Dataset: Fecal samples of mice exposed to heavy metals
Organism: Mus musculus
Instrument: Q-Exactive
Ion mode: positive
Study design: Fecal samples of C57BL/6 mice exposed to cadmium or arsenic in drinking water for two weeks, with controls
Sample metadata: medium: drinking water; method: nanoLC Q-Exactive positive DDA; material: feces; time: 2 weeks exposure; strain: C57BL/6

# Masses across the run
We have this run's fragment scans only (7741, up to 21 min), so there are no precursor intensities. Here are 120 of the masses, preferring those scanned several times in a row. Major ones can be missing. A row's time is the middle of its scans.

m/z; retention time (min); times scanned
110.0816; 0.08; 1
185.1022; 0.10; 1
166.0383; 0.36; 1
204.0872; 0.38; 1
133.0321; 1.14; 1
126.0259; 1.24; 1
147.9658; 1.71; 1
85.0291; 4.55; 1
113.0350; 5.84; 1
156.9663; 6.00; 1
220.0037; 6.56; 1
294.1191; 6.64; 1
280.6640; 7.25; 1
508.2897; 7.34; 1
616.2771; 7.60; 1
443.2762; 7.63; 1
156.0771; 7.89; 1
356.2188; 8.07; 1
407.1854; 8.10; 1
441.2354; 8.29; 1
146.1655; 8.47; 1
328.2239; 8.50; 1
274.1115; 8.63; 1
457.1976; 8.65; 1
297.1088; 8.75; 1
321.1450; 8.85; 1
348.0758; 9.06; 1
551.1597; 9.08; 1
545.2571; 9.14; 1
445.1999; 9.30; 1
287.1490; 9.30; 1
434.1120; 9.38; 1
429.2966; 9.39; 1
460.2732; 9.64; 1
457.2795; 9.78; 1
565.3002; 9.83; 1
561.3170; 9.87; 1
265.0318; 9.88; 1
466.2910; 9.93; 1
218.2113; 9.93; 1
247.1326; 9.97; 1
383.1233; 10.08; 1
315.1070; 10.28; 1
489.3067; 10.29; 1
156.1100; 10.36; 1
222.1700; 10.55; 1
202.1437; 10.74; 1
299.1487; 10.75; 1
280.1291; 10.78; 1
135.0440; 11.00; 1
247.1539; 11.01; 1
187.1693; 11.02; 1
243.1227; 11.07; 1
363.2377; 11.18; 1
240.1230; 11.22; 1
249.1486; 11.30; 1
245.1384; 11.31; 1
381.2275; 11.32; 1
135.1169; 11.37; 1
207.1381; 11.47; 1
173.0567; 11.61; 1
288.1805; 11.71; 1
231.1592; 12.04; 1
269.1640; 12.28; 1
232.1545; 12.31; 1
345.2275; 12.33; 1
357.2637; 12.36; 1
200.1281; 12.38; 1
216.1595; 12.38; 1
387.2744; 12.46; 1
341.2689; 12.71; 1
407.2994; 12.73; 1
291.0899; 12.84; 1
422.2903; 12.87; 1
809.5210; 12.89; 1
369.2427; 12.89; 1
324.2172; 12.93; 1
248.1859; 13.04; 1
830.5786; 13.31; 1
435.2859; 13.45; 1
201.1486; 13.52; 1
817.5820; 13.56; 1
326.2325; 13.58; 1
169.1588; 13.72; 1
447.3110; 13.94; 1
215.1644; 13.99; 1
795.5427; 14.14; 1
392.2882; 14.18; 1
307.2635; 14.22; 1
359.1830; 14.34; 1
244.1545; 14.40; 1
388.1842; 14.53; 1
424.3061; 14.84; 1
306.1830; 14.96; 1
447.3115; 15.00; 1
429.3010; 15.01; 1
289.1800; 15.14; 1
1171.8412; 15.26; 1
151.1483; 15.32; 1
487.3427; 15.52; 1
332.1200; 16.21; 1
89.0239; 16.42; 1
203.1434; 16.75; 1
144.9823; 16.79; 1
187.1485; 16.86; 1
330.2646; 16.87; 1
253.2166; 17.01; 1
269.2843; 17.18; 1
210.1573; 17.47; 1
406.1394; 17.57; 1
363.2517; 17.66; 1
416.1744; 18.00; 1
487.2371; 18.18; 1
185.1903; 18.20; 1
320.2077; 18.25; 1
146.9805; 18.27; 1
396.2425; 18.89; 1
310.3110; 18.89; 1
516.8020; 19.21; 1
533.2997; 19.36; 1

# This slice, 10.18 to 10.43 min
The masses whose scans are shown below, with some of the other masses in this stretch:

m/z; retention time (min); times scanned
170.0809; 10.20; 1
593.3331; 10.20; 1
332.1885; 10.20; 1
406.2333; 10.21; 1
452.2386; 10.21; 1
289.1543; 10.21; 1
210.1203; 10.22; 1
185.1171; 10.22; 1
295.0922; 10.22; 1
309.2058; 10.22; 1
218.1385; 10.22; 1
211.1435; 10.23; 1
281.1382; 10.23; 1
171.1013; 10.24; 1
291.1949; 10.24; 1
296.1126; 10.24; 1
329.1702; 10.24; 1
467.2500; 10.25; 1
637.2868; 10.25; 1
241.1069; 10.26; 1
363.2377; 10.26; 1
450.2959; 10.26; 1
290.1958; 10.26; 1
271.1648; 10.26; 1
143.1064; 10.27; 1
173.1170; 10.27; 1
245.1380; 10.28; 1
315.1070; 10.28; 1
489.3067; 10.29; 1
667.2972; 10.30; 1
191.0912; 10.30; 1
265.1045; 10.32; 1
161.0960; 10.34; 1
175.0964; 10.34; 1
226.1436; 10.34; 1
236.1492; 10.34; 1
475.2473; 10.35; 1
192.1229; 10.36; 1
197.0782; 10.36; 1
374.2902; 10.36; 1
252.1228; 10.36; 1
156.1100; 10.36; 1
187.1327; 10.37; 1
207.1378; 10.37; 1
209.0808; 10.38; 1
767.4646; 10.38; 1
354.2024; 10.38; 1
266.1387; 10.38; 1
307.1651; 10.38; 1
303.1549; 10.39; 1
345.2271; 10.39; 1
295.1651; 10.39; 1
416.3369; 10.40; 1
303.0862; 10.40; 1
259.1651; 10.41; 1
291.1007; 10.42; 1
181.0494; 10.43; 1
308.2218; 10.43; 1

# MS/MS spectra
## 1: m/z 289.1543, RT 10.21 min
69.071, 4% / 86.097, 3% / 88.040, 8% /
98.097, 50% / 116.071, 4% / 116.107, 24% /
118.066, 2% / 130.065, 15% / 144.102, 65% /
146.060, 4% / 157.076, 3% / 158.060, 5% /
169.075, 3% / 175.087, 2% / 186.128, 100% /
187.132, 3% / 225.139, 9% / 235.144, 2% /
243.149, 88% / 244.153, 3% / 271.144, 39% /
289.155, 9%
C16H21N2O3+; most likely C16H20N2O3 as [M+H]+. No structure assigned.
Fragment ions: 88.040: C3H6NO2+ | 98.097: C6H12N+ | 116.071: C5H10NO2+ | 116.107: C6H14NO+ | 130.065: C9H8N+ | 144.102: C7H14NO2+ | 146.060: C9H8NO+ | 158.060: C10H8NO+ | 186.128: C13H16N+ | 225.139: C15H17N2+ (loss of CH2O2 + H2O) | 243.149: C15H19N2O+ (loss of CH2O2) | 271.144: C16H19N2O2+ (loss of H2O) | 289.155: C16H21N2O3+ (precursor)
Candidates for C16H20N2O3 [M+H]+, with the chance of each: CCC(C)C(NCC(=O)c1c[nH]c2ccccc12)C(=O)O (in silico): 15% | something else: 85%

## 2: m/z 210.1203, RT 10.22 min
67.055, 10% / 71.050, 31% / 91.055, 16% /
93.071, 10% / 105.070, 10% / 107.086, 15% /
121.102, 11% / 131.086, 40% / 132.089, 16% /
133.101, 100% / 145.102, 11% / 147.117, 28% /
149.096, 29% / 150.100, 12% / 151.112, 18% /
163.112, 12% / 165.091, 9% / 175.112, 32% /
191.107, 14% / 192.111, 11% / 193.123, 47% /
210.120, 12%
Best ion formula, uncertain: C12H17O3+. The selected precursor is its M+1 isotope peak.

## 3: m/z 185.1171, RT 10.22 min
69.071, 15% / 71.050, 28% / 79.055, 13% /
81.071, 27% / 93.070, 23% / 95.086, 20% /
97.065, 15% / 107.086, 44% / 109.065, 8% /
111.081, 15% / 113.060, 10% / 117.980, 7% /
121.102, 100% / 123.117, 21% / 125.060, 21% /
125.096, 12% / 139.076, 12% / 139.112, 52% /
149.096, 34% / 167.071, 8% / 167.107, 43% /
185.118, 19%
Ion formula C10H17O3+; adduct and structure open.
Fragment ions: 69.071: C5H9+ | 71.050: C4H7O+ | 79.055: C6H7+ | 81.071: C6H9+ | 93.070: C7H9+ (loss of C3H8O3) | 95.086: C7H11+ (loss of C3H6O3) | 97.065: C6H9O+ (loss of C4H8O2) | 107.086: C8H11+ (loss of C2H6O3) | 109.065: C7H9O+ (loss of C3H8O2) | 111.081: C7H11O+ (loss of C3H6O2) | 113.060: C6H9O2+ (loss of C4H8O) | 121.102: C9H13+ (loss of CH2O2 + H2O) | 123.117: C9H15+ (loss of CH2O3) | 125.060: C7H9O2+ (loss of C3H8O) | 125.096: C8H13O+ (loss of C2H4O2) | 139.076: C8H11O2+ (loss of C2H6O) | 139.112: C9H15O+ (loss of CH2O2) | 149.096: C10H13O+ (loss of 2 H2O) | 167.107: C10H15O2+ (loss of H2O) | 185.118: C10H17O3+ (precursor)

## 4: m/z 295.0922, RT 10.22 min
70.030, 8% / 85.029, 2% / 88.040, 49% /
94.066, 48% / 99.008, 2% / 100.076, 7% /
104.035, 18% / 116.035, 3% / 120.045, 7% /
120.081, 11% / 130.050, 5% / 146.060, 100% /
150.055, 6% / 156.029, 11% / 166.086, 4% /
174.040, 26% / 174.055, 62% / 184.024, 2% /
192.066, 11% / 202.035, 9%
Level 3: related to the [M+H]+ ion of a known compound, CC(=O)NC(CC(=O)c1ccccc1N)C(=O)O, with +CO2 (+43.9898 Da). Formula C13H14N2O6, [M+H]+. Most simply a carboxyl group added, position undetermined. The scaffold is a hypothesis.
Fragment ions: 70.030: C3H4NO+ | 88.040: C3H6NO2+ | 94.066: C6H8N+ | 99.008: C4H3O3+ | 104.035: C3H6NO3+ | 116.035: C4H6NO3+ | 120.045: C7H6NO+ | 130.050: C5H8NO3+ | 146.060: C9H8NO+ | 150.055: C8H8NO2+ | 174.040: C6H8NO5+ | 174.055: C10H8NO2+ | 192.066: C10H10NO3+ | 202.035: C7H8NO6+ (loss of C6H7N)

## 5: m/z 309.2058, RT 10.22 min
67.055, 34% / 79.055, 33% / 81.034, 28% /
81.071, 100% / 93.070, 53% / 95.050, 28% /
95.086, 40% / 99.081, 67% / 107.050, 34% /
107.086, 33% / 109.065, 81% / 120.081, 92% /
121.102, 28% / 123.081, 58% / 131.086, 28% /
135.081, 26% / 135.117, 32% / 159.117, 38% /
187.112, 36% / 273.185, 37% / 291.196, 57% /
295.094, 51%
Mass differences fit H2O to 291.196, 2 H2O to 273.185. Small ions: 159.117 C12H15+, 135.117 C10H15+, 131.086 C10H11+, 121.102 C9H13+, 120.081 C8H10N+, 107.086 C8H11+, 99.081 C6H11O+, 95.086 C7H11+, 95.050 C6H7O+, 93.070 C7H9+, 81.071 C6H9+, 81.034 C5H5O+, 79.055 C6H7+, 67.055 C5H7+. Possible markers: 120.081 (phenylalanine immonium).

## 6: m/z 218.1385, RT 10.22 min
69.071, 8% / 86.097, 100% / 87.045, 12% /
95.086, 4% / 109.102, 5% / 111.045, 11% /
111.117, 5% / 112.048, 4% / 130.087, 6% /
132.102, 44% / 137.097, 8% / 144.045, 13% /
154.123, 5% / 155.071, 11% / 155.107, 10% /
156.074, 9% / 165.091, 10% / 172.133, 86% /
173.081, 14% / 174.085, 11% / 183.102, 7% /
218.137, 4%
Ion formula C10H20NO4+; adduct and structure open. Class: Carboxylic acids and derivatives.
Fragment ions: 69.071: C5H9+ | 86.097: C5H12N+ | 87.045: C4H7O2+ | 95.086: C7H11+ | 109.102: C8H13+ | 111.045: C6H7O2+ | 111.117: C8H15+ | 130.087: C6H12NO2+ (loss of C4H8O2) | 132.102: C6H14NO2+ (loss of C4H6O2) | 137.097: C9H13O+ | 154.123: C9H16NO+ (loss of CH2O2 + H2O) | 155.071: C8H11O3+ | 155.107: C9H15O2+ (loss of CH5NO2) | 165.091: C10H13O2+ (loss of 2 H2O + NH3) | 172.133: C9H18NO2+ (loss of CH2O2) | 173.081: C8H13O4+ (loss of C2H7N) | 183.102: C10H15O3+ (loss of H2O + NH3) | 218.137: C10H20NO4+ (precursor)

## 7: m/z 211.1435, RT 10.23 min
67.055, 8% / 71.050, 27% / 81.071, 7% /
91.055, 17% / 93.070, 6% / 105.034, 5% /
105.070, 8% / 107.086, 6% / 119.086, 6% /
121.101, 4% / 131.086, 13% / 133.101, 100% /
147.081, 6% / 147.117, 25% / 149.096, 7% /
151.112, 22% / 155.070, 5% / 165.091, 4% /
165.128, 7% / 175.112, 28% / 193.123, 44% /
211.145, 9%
Small ions: 133.101 C10H13+, 119.086 C9H11+, 107.086 C8H11+, 105.070 C8H9+, 93.070 C7H9+, 91.055 C7H7+, 81.071 C6H9+, 71.050 C4H7O+, 67.055 C5H7+. Possible markers: 91.055 (benzyl or tropylium).

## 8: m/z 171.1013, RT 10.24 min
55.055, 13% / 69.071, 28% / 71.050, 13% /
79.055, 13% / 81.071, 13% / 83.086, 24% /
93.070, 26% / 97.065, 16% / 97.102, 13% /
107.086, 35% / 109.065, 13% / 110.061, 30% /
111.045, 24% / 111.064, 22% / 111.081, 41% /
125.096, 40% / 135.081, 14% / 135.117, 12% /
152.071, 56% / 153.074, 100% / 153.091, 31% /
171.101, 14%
C9H15O3+; most likely C9H14O3 as [M+H]+. No structure assigned.
Fragment ions: 55.055: C4H7+ | 69.071: C5H9+ | 71.050: C4H7O+ | 79.055: C6H7+ (loss of C3H8O3) | 81.071: C6H9+ (loss of C3H6O3) | 83.086: C6H11+ (loss of C3H4O3) | 93.070: C7H9+ (loss of C2H6O3) | 97.065: C6H9O+ (loss of C3H6O2) | 97.102: C7H13+ (loss of C2H2O3) | 107.086: C8H11+ (loss of CH2O2 + H2O) | 109.065: C7H9O+ (loss of C2H6O2) | 111.045: C6H7O2+ (loss of C3H8O) | 111.081: C7H11O+ (loss of C2H4O2) | 125.096: C8H13O+ (loss of CH2O2) | 135.081: C9H11O+ (loss of 2 H2O) | 153.091: C9H13O2+ (loss of H2O) | 171.101: C9H15O3+ (precursor)
Candidates for C9H14O3 [M+H]+, with the chance of each: 4-hydroxybut-2-enyl 2-methylbut-2-enoate, CC=C(C)C(=O)OCC=CCO: 18% | 3-Hexenyl pyruvate, CCC=CCCOC(=O)C(C)=O: 6% | something else: 76%

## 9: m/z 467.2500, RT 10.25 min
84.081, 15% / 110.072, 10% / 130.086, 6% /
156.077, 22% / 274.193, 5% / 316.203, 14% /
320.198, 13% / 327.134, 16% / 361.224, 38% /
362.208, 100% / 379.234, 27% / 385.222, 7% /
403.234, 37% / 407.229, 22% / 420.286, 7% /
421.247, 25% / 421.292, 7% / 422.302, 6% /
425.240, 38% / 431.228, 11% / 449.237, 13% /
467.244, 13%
C22H35N4O7+; most likely C22H34N4O7 as [M+H]+. No structure assigned. This scan alone may not settle the call.
Fragment ions: 84.081: C5H10N+ | 110.072: C5H8N3+ | 130.086: C6H12NO2+ | 156.077: C6H10N3O2+ | 274.193: C16H24N3O+ | 316.203: C18H26N3O2+ | 320.198: C17H26N3O3+ | 327.134: C15H21NO7+• | 362.208: C19H28N3O4+ | 379.234: C19H31N4O4+ (loss of C3H4O3) | 385.222: C20H33O7+ (loss of C2H2N4) | 403.234: C21H31N4O4+ (loss of CH2O2 + H2O) | 407.229: C20H31N4O5+ (loss of C2H4O2) | 421.247: C21H33N4O5+ (loss of CH2O2) | 425.240: C20H33N4O6+ (loss of C2H2O)

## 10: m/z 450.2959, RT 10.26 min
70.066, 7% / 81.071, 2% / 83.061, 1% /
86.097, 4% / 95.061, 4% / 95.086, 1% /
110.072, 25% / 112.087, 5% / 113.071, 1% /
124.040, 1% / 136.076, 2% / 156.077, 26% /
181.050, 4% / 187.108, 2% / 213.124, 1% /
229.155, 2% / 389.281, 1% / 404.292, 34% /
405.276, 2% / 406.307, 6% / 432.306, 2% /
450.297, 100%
Best ion formula, uncertain: C24H40N3O5+. This ion alone may not settle the call.
Fragment ions: 70.066: C4H8N+ | 81.071: C6H9+ | 83.061: C4H7N2+ | 86.097: C5H12N+ | 95.061: C5H7N2+ | 110.072: C5H8N3+ | 112.087: C5H10N3+ | 136.076: C8H10NO+ | 156.077: C6H10N3O2+ | 181.050: C9H9O4+ | 187.108: C8H15N2O3+ | 229.155: C11H21N2O3+ | 389.281: C23H37N2O3+ (loss of CH3NO2) | 404.292: C23H38N3O3+ (loss of CH2O2) | 405.276: C23H37N2O4+ (loss of CH3NO) | 406.307: C23H40N3O3+ (loss of CO2) | 450.297: C24H40N3O5+ (precursor)

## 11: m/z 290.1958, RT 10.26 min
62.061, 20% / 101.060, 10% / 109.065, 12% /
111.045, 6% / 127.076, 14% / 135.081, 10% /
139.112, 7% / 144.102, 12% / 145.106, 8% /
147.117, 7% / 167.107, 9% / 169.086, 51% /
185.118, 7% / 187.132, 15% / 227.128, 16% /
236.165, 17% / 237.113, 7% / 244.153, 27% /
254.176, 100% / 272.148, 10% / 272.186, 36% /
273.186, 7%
Tentative formulas, best first: C14H28NO5+ 0.87. If right, neutral C14H27NO5, [M+H]+. Assuming C14H28NO5+: peaks explained: 272.186 C14H26NO4+, 254.176 C14H24NO3+, 236.165 C14H22NO2+, 227.128 C12H19O4+, 185.118 C10H17O3+, 147.117 C11H15+, 144.102 C7H14NO2+, 139.112 C9H15O+, 135.081 C9H11O+, 127.076 C7H11O2+, 111.045 C6H7O2+, 109.065 C7H9O+, 101.060 C5H9O2+, 62.061 C2H8NO+. Mass differences fit H2O to 272.186, 2 H2O to 254.176, 3 H2O to 236.165.

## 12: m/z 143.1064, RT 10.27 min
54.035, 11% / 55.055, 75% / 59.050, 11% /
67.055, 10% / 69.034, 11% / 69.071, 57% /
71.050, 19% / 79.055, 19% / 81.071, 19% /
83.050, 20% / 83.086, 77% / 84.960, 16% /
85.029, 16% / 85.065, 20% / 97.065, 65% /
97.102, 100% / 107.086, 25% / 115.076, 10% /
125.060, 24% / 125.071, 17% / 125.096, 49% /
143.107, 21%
C8H15O2+; most likely C8H14O2 as [M+H]+. No structure assigned.
Fragment ions: 55.055: C4H7+ (loss of C4H8O2) | 59.050: C3H7O+ (loss of C5H8O) | 67.055: C5H7+ (loss of C3H8O2) | 69.034: C4H5O+ (loss of C4H10O) | 69.071: C5H9+ (loss of C3H6O2) | 71.050: C4H7O+ (loss of C4H8O) | 79.055: C6H7+ | 81.071: C6H9+ (loss of C2H6O2) | 83.050: C5H7O+ (loss of C3H8O) | 83.086: C6H11+ (loss of C2H4O2) | 85.029: C4H5O2+ (loss of C4H10) | 85.065: C5H9O+ (loss of C3H6O) | 97.065: C6H9O+ (loss of C2H6O) | 97.102: C7H13+ (loss of CH2O2) | 107.086: C8H11+ (loss of 2 H2O) | 115.076: C6H11O2+ (loss of C2H4) | 125.096: C8H13O+ (loss of H2O) | 143.107: C8H15O2+ (precursor)

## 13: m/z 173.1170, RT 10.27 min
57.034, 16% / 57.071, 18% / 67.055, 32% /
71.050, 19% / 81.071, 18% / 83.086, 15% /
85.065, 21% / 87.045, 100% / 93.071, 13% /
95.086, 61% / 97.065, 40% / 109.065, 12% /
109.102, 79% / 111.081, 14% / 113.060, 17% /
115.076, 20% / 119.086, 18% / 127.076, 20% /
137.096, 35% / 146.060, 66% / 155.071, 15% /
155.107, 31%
C9H17O3+; most likely C9H16O3 as [M+H]+. No structure assigned.
Fragment ions: 57.034: C3H5O+ | 57.071: C4H9+ | 67.055: C5H7+ | 71.050: C4H7O+ | 81.071: C6H9+ (loss of C3H8O3) | 83.086: C6H11+ (loss of C3H6O3) | 85.065: C5H9O+ (loss of C4H8O2) | 87.045: C4H7O2+ (loss of C5H10O) | 93.071: C7H9+ | 95.086: C7H11+ (loss of C2H6O3) | 97.065: C6H9O+ (loss of C3H8O2) | 109.065: C7H9O+ | 109.102: C8H13+ (loss of CH2O2 + H2O) | 111.081: C7H11O+ (loss of C2H6O2) | 113.060: C6H9O2+ (loss of C3H8O) | 115.076: C6H11O2+ (loss of C3H6O) | 119.086: C9H11+ (loss of 3 H2O) | 127.076: C7H11O2+ (loss of C2H6O) | 137.096: C9H13O+ (loss of 2 H2O) | 155.107: C9H15O2+ (loss of H2O)

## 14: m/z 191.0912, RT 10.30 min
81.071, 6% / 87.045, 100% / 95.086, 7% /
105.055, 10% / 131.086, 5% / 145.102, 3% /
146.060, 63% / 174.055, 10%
Best ion formula, uncertain: C8H15O5+. This ion alone may not settle the call.
Fragment ions: 81.071: C6H9+ | 87.045: C4H7O2+ | 95.086: C7H11+ (loss of CH4O5) | 105.055: C4H9O3+ (loss of C4H6O2)

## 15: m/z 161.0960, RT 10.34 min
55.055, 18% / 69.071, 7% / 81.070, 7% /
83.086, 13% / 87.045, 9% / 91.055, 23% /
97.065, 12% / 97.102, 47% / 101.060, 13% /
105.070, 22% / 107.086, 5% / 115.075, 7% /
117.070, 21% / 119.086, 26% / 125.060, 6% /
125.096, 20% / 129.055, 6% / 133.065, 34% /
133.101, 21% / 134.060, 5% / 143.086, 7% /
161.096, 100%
Ion formula C11H13O+; adduct and structure open.
Fragment ions: 55.055: C4H7+ | 69.071: C5H9+ (loss of C6H4O) | 81.070: C6H9+ (loss of C5H4O) | 91.055: C7H7+ (loss of C4H6O) | 97.065: C6H9O+ (loss of C5H4) | 105.070: C8H9+ (loss of C3H4O) | 107.086: C8H11+ (loss of C3H2O) | 117.070: C9H9+ (loss of C2H4O) | 119.086: C9H11+ (loss of C2H2O) | 133.065: C9H9O+ (loss of C2H4) | 133.101: C10H13+ (loss of CO) | 143.086: C11H11+ (loss of H2O) | 161.096: C11H13O+ (precursor)

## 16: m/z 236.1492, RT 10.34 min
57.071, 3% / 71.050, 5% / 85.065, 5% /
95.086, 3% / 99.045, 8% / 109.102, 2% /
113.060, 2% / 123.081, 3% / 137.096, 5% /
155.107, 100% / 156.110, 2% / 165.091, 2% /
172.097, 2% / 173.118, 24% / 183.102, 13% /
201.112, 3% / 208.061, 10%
Best ion formula, uncertain: C10H22NO5+.
Fragment ions: 71.050: C4H7O+ | 85.065: C5H9O+ | 99.045: C5H7O2+ | 137.096: C9H13O+ | 155.107: C9H15O2+ | 173.118: C9H17O3+ (loss of CH5NO2) | 183.102: C10H15O3+ (loss of 2 H2O + NH3)

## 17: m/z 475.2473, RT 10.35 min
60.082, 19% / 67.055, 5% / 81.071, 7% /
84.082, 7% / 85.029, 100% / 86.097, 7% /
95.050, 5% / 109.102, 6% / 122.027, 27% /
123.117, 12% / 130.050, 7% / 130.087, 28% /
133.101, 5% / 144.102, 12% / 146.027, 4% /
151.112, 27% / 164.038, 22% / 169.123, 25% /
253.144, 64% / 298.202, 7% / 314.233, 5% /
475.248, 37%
C22H39N2O7S+; most likely C22H38N2O7S as [M+H]+. No structure assigned.
Fragment ions: 60.082: C3H10N+ | 67.055: C5H7+ | 81.071: C6H9+ | 84.082: C5H10N+ | 85.029: C4H5O2+ | 86.097: C5H12N+ | 95.050: C6H7O+ | 109.102: C8H13+ | 122.027: C3H8NO2S+ | 123.117: C9H15+ | 130.050: C5H8NO3+ | 130.087: C6H12NO2+ | 133.101: C10H13+ | 144.102: C7H14NO2+ | 146.027: C5H8NO2S+ | 151.112: C10H15O+ | 164.038: C5H10NO3S+ | 169.123: C10H17O2+ | 253.144: C14H21O4+ | 298.202: C16H28NO4+ | 314.233: C17H32NO4+ | 475.248: C22H39N2O7S+ (precursor)
Candidates for C22H38N2O7S [M+H]+, with the chance of each: CCCCCC=CC(CC(=O)OC(CC(=O)[O-])C[N+](C)(C)C)SCC(NC(C)=O)C(=O)O (in silico): 15% | something else: 85%

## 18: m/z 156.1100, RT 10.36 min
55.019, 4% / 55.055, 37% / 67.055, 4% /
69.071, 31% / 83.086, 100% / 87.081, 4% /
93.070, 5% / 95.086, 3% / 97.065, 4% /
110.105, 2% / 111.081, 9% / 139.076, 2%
Best ion formula, uncertain: C9H15O2+. The selected precursor is its M+1 isotope peak.

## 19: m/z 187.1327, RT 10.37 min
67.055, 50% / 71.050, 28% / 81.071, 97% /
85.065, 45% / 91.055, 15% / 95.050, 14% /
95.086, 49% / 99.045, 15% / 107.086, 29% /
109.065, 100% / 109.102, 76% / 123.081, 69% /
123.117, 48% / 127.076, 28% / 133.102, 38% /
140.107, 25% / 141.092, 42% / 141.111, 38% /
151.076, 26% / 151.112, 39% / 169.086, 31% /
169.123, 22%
C10H19O3+; most likely C10H18O3 as [M+H]+. No structure assigned.
Fragment ions: 67.055: C5H7+ | 71.050: C4H7O+ | 81.071: C6H9+ | 85.065: C5H9O+ | 91.055: C7H7+ | 95.050: C6H7O+ | 95.086: C7H11+ (loss of C3H8O3) | 99.045: C5H7O2+ (loss of C5H12O) | 107.086: C8H11+ | 109.065: C7H9O+ | 109.102: C8H13+ (loss of C2H6O3) | 123.081: C8H11O+ | 123.117: C9H15+ (loss of CH2O2 + H2O) | 127.076: C7H11O2+ (loss of C3H8O) | 133.102: C10H13+ (loss of 3 H2O) | 141.092: C8H13O2+ (loss of C2H6O) | 151.112: C10H15O+ (loss of 2 H2O) | 169.123: C10H17O2+ (loss of H2O)

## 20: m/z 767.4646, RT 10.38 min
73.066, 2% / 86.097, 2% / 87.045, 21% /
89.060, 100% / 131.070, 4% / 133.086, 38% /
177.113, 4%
[M+H]+ of C34H70O18, probably HO-PEG17-OH, OCCOCCOCCOCCOCCOCCOCCOCCOCCOCCOCCOCCOCCOCCOCCOCCOCCO.
Fragment ions: 87.045: C4H7O2+ | 89.060: C4H9O2+ from *CCOCCO | 133.086: C6H13O3+ from *CCOCCOCCO | 177.113: C8H17O4+ from *CCOCCOCCOCCO
Candidates for C34H70O18 [M+H]+, with the chance of each: HO-PEG17-OH, OCCOCCOCCOCCOCCOCCOCCOCCOCCOCCOCCOCCOCCOCCOCCOCCOCCO: 80% | something else: 20%

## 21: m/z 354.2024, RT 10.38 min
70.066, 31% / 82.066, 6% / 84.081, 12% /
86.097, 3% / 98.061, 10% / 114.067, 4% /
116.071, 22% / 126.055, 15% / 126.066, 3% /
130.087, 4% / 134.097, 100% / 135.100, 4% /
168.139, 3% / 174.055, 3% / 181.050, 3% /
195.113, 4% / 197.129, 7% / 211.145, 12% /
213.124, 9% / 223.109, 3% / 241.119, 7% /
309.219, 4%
Tentative formulas, best first: C17H28N3O5+ 0.88. If right, neutral C17H27N3O5, [M+H]+. Assuming C17H28N3O5+: peaks explained: 241.119 C11H17N2O4+, 213.124 C10H17N2O3+, 211.145 C11H19N2O2+, 197.129 C10H17N2O2+, 195.113 C10H15N2O2+, 134.097 C9H12N+, 130.087 C6H12NO2+, 126.055 C6H8NO2+, 116.071 C5H10NO2+, 98.061 C5H8NO+, 84.081 C5H10N+, 82.066 C5H8N+, 70.066 C4H8N+.

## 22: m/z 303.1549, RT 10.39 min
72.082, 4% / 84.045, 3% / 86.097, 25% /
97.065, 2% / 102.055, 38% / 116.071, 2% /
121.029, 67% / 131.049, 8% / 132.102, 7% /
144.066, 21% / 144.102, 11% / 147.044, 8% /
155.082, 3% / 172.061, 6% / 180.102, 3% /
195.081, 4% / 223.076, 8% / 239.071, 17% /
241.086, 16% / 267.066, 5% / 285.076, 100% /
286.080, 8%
C13H23N2O6+; most likely C13H22N2O6 as [M+H]+. No structure assigned. This scan alone may not settle the call.
Fragment ions: 86.097: C5H12N+ | 102.055: C4H8NO2+ | 121.029: C7H5O2+ | 131.049: C9H7O+ | 132.102: C6H14NO2+ | 144.066: C6H10NO3+ | 144.102: C7H14NO2+ | 147.044: C9H7O2+ | 172.061: C7H10NO4+
Candidates for C13H22N2O6 [M+H]+, with the chance of each: CC(=O)NC(CCC(=O)NC(CC(C)C)C(=O)O)C(=O)O (in silico): 13% | something else: 87%

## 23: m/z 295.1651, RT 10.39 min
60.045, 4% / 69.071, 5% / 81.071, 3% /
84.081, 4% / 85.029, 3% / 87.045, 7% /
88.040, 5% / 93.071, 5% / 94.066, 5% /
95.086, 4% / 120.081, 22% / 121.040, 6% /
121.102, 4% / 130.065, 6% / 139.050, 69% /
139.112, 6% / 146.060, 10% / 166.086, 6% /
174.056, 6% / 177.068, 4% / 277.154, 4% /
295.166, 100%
Best ion formula, uncertain: C15H23N2O4+. This scan alone may not settle the call.
Fragment ions: 60.045: C2H6NO+ | 69.071: C5H9+ | 81.071: C6H9+ | 84.081: C5H10N+ | 85.029: C4H5O2+ | 87.045: C4H7O2+ | 88.040: C3H6NO2+ | 93.071: C7H9+ | 94.066: C6H8N+ | 95.086: C7H11+ | 120.081: C8H10N+ | 121.040: C6H5N2O+ | 121.102: C9H13+ | 130.065: C9H8N+ | 139.050: C6H7N2O2+ | 139.112: C9H15O+ | 146.060: C9H8NO+ | 166.086: C9H12NO2+ | 295.166: C15H23N2O4+ (precursor)

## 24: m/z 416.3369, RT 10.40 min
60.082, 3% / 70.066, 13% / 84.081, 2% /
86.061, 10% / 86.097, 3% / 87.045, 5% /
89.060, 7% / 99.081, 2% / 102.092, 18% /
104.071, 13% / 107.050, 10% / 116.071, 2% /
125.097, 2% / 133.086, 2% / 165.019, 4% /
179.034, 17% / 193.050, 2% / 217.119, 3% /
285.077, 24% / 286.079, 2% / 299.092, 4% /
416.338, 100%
Small ions: 116.071 C5H10NO2+, 104.071 C4H10NO2+, 102.092 C5H12NO+, 99.081 C6H11O+, 89.060 C4H9O2+, 87.045 C4H7O2+, 86.097 C5H12N+, 86.061 C4H8NO+, 84.081 C5H10N+, 70.066 C4H8N+, 60.082 C3H10N+. Possible markers: 89.060 (polyethylene glycol unit), 70.066 (proline immonium).

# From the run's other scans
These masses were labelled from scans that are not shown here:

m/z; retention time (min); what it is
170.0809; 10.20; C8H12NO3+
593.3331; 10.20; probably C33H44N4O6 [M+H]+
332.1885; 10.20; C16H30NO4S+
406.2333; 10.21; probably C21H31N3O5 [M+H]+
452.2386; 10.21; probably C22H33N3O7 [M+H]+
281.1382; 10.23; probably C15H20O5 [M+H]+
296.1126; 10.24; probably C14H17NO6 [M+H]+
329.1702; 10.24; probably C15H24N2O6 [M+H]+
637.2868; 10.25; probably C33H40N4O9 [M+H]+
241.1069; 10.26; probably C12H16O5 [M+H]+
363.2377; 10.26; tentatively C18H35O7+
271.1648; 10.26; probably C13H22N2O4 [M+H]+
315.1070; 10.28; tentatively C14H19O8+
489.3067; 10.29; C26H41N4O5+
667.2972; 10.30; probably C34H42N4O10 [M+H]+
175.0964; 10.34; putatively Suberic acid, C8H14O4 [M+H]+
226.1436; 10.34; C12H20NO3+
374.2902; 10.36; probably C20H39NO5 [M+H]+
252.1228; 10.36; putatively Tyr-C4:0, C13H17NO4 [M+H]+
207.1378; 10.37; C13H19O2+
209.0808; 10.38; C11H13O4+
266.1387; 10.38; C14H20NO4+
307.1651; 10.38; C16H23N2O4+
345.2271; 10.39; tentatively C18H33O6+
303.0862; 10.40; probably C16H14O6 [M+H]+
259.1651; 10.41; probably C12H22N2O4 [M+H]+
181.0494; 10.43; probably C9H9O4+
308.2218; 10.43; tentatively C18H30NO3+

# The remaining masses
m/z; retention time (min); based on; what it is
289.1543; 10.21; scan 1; probably C16H20N2O3 [M+H]+
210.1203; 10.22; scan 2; perhaps an isotope peak of C12H17O3+
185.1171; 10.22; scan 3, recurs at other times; C10H17O3+ (perhaps background, or a peak's tail)
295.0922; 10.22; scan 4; probably C13H14N2O6 [M+H]+
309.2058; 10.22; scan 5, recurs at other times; not assigned (perhaps background, or a peak's tail)
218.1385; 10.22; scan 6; C10H20NO4+
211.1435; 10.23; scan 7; not assigned
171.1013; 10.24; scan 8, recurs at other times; probably C9H14O3 [M+H]+ (perhaps background, or a peak's tail)
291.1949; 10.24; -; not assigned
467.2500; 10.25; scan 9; probably C22H34N4O7 [M+H]+
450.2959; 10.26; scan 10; tentatively C24H40N3O5+
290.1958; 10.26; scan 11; not assigned
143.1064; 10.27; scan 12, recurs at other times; probably C8H14O2 [M+H]+ (perhaps background, or a peak's tail)
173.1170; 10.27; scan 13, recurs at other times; probably C9H16O3 [M+H]+ (perhaps background, or a peak's tail)
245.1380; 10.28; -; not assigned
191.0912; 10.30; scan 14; tentatively C8H15O5+
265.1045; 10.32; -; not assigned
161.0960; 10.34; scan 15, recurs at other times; C11H13O+ (perhaps background, or a peak's tail)
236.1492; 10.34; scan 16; tentatively C10H22NO5+
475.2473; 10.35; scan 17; probably C22H38N2O7S [M+H]+
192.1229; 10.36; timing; probably [M+NH4]+ of the molecule that gives 175.0964 (putatively Suberic acid)
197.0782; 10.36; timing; probably [M+Na]+ of the molecule that gives 175.0964 (putatively Suberic acid)
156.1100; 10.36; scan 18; perhaps an isotope peak of C9H15O2+
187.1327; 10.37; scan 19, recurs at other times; probably C10H18O3 [M+H]+ (perhaps background, or a peak's tail)
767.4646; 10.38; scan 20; likely HO-PEG17-OH, C34H70O18 [M+H]+, usually a lab contaminant
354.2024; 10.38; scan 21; not assigned
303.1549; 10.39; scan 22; probably C13H22N2O6 [M+H]+
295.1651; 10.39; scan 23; tentatively C15H23N2O4+
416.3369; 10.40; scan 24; not assigned
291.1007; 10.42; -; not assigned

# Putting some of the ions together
- At 10.34 min, 3 masses probably come from one molecule, putatively Suberic acid (C8H14O4): 175.0964 [M+H]+, 197.0782 [M+Na]+ and 192.1229 [M+NH4]+.